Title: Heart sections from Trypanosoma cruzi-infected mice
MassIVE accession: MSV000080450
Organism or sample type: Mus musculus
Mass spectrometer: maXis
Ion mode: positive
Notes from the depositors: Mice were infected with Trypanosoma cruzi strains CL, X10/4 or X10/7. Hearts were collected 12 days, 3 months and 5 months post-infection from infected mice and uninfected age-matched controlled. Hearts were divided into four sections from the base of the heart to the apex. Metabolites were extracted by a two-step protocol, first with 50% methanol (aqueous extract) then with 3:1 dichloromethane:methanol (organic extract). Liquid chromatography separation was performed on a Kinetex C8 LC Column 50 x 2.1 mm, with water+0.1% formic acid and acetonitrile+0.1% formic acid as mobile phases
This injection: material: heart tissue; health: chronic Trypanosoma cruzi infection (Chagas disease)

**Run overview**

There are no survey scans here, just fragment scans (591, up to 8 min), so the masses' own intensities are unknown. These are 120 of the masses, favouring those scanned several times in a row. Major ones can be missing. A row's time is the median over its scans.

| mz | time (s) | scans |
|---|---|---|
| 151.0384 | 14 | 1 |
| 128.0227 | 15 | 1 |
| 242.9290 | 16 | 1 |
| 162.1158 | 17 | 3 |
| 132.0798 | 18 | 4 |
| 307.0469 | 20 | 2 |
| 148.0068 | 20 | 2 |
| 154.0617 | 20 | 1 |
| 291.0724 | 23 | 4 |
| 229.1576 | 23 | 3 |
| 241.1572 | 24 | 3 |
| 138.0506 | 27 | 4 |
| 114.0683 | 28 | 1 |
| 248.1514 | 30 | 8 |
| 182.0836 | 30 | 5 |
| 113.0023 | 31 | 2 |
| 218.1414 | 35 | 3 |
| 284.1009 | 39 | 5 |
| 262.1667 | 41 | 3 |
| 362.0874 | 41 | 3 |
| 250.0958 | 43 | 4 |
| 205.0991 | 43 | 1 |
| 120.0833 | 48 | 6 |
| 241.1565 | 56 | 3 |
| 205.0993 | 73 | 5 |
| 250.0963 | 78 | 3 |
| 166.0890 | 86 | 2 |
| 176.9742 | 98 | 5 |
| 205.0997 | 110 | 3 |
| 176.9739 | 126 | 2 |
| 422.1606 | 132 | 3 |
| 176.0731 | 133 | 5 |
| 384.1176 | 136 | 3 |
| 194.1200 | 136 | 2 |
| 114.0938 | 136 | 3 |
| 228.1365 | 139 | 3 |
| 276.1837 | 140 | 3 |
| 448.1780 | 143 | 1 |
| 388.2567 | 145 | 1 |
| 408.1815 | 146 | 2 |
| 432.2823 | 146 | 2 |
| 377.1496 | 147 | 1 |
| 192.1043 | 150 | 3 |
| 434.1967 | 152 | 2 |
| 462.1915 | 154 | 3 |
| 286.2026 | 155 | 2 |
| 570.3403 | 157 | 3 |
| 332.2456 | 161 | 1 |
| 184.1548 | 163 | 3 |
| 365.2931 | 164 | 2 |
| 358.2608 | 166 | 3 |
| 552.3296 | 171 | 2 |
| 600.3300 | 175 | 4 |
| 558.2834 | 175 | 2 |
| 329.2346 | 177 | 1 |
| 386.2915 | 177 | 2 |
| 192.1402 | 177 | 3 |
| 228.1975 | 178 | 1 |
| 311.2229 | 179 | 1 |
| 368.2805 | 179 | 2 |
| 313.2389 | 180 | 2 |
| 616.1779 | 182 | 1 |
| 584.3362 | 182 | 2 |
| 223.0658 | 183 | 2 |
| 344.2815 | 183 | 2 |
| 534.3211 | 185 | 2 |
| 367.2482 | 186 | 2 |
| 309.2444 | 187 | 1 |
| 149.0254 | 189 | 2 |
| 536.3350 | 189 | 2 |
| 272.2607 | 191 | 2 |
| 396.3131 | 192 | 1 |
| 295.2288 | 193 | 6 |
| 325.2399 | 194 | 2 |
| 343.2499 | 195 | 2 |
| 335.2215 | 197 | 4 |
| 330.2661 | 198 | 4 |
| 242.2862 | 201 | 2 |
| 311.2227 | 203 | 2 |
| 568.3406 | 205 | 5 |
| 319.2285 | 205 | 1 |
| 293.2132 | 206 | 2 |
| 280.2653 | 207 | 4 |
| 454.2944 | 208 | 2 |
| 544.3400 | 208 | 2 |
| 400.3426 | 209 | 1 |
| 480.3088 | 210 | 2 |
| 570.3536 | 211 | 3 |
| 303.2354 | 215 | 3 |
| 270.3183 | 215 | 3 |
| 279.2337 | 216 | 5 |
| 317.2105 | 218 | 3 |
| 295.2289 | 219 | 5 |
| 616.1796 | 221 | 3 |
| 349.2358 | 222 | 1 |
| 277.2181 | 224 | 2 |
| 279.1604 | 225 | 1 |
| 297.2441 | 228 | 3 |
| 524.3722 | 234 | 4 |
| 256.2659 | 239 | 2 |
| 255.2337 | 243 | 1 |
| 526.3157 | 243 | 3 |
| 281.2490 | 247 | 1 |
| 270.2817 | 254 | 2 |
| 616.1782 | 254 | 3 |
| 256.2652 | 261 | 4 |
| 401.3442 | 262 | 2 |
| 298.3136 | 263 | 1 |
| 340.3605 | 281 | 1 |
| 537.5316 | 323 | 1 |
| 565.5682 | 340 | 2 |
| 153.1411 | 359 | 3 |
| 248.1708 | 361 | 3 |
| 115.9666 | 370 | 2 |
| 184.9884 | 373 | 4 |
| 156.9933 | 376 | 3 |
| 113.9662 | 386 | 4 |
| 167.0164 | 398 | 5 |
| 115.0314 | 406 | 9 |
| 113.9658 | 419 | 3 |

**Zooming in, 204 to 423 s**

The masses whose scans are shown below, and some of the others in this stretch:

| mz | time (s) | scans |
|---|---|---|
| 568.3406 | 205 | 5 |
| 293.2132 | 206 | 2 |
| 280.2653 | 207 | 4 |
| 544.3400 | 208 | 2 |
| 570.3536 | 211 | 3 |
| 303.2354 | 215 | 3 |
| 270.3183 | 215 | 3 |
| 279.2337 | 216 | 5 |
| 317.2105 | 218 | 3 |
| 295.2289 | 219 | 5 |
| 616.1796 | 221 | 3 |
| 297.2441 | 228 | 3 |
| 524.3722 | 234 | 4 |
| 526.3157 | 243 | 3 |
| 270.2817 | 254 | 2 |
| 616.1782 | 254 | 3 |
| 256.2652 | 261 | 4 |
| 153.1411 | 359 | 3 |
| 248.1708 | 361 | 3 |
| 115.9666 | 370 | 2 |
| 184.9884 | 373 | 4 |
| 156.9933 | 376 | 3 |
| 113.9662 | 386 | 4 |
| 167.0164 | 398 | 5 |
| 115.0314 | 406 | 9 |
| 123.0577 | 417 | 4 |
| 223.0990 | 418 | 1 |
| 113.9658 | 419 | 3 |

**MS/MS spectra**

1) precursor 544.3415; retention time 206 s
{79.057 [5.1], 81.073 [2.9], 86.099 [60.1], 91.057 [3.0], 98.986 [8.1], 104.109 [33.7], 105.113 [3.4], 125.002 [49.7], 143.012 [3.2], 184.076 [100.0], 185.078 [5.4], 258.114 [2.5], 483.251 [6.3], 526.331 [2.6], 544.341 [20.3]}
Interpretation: Tentatively the lipid LPC 20:4 (C28H50NO7P, [M+H]+). A better scan would help confirm this.
Annotated peaks:
  544.341 C28H51NO7P+ (precursor)
  184.076 C12H10NO+

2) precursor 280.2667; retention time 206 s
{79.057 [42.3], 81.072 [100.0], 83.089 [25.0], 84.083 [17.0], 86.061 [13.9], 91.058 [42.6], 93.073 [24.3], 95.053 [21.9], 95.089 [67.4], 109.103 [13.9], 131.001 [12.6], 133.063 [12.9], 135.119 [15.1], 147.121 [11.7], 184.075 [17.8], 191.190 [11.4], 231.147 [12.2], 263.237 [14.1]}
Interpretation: Ion formula C18H34NO+; adduct and structure open. A better scan would help confirm this. Much of the strong signal is not assigned to this ion.

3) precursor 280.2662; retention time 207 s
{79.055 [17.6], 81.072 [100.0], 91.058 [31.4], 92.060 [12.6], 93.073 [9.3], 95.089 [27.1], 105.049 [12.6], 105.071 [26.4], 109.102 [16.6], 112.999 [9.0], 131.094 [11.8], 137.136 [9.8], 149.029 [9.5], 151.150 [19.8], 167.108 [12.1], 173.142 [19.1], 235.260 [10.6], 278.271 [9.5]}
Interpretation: Ion formula C18H34NO+; adduct and structure open. A better scan would help confirm this. Much of the strong signal is not assigned to this ion.

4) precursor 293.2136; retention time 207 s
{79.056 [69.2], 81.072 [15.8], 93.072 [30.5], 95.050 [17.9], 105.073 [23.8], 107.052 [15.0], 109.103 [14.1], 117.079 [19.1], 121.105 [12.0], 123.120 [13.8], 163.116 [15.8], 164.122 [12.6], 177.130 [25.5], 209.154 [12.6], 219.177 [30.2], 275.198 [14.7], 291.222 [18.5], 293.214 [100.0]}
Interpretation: Ion formula probably C18H29O3+. Much of the strong signal is not assigned to this ion.

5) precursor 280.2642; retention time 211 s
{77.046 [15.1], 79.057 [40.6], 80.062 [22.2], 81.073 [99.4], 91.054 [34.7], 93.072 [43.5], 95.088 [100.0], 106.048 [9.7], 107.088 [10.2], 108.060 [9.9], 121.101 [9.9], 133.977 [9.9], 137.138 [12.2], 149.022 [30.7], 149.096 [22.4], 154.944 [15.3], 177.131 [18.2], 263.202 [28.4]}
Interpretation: Ion formula C18H34NO+; adduct and structure open. Much of the strong signal is not assigned to this ion.

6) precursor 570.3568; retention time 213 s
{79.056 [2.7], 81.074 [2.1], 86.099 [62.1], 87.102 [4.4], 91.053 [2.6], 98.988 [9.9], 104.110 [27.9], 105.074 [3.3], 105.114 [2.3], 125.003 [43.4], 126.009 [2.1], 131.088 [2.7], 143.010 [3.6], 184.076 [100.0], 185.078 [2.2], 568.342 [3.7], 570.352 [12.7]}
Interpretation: Ion formula C30H53NO7P+; adduct and structure open. Class: Glycerophospholipids.
Annotated peaks:
  570.352 C30H53NO7P+ (precursor)
  184.076 C12H10NO+

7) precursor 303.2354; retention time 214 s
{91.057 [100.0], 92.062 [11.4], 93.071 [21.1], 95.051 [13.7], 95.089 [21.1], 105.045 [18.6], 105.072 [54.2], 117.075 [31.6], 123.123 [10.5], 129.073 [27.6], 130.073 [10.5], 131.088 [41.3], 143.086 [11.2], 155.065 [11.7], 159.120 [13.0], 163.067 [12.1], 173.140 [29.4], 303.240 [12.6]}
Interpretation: Ion formula probably C20H31O2+. A better scan would help confirm this. Much of the strong signal is not assigned to this ion.

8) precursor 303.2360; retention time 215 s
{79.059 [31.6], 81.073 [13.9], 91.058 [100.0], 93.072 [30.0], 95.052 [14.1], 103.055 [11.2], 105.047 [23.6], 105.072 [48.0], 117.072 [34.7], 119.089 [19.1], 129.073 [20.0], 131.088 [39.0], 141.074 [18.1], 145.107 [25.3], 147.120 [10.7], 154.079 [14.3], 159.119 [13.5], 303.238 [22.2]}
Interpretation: Fragments with one fitting formula: 103.055 C8H7+. Ranked ion formulas (unconfirmed): C17H35O2S+, score 0.46. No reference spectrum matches.

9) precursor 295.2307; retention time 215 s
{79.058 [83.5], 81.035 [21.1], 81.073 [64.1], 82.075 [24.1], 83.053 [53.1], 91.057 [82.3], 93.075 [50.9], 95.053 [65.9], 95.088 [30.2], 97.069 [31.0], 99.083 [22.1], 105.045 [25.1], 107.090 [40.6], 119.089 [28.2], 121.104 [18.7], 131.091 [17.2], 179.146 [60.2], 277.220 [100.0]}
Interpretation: Mass differences fit H2O to 277.220. Fragments with one fitting formula: 81.035 C5H5O+. No confident formula. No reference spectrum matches.

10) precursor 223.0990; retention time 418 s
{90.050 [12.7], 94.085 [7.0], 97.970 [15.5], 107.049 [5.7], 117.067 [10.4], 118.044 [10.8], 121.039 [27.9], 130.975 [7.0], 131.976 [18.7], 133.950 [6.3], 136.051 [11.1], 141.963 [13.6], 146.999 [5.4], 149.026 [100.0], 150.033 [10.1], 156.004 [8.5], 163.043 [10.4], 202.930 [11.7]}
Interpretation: Ion formula C12H15O4+; adduct and structure open. A better scan would help confirm this. Much of the strong signal is not assigned to this ion.

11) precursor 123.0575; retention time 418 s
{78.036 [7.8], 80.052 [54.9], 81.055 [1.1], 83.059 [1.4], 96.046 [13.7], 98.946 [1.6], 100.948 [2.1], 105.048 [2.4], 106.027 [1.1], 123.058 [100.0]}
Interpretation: Mass differences fit HCN to 96.046, HNCO to 80.052, CH3NO to 78.036. Fragments with one fitting formula: 96.046 C5H6NO+. No confident formula. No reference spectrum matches.

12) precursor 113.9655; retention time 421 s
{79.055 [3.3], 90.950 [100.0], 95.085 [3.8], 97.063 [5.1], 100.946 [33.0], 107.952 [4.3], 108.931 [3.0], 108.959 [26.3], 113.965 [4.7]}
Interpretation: Reads as iron adduct ion (FeC2H4NO+).

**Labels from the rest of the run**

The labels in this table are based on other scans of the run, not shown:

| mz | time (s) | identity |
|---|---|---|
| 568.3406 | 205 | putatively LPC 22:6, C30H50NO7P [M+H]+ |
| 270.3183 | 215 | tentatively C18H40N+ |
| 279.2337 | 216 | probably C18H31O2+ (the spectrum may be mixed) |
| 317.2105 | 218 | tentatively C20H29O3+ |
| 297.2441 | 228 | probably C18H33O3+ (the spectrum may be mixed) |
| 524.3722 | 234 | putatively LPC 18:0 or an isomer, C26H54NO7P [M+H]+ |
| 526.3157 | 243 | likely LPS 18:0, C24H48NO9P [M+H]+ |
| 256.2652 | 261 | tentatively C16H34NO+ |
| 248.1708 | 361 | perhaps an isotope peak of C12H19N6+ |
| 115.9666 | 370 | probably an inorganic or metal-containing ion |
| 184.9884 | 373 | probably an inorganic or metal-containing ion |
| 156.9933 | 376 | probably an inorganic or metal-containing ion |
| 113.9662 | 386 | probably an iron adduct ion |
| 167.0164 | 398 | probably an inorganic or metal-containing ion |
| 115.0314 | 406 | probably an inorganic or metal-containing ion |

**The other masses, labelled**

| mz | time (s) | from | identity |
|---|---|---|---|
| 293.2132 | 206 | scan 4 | tentatively C18H29O3+ (the spectrum may be mixed) |
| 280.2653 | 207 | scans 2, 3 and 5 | probably C18H34NO+ (the spectrum may be mixed) |
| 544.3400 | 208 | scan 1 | tentatively LPC 20:4, C28H50NO7P [M+H]+ |
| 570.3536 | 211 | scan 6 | C30H53NO7P+ |
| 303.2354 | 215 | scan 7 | tentatively C20H31O2+ (the spectrum may be mixed) |
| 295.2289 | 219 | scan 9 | unknown |
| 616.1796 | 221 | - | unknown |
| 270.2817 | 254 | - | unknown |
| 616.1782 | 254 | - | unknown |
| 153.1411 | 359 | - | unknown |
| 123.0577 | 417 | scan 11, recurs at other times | unknown (perhaps background, or a peak's tail) |
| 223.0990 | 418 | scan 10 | probably C12H15O4+ (the spectrum may be mixed) |
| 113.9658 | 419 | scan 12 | probably an iron adduct ion |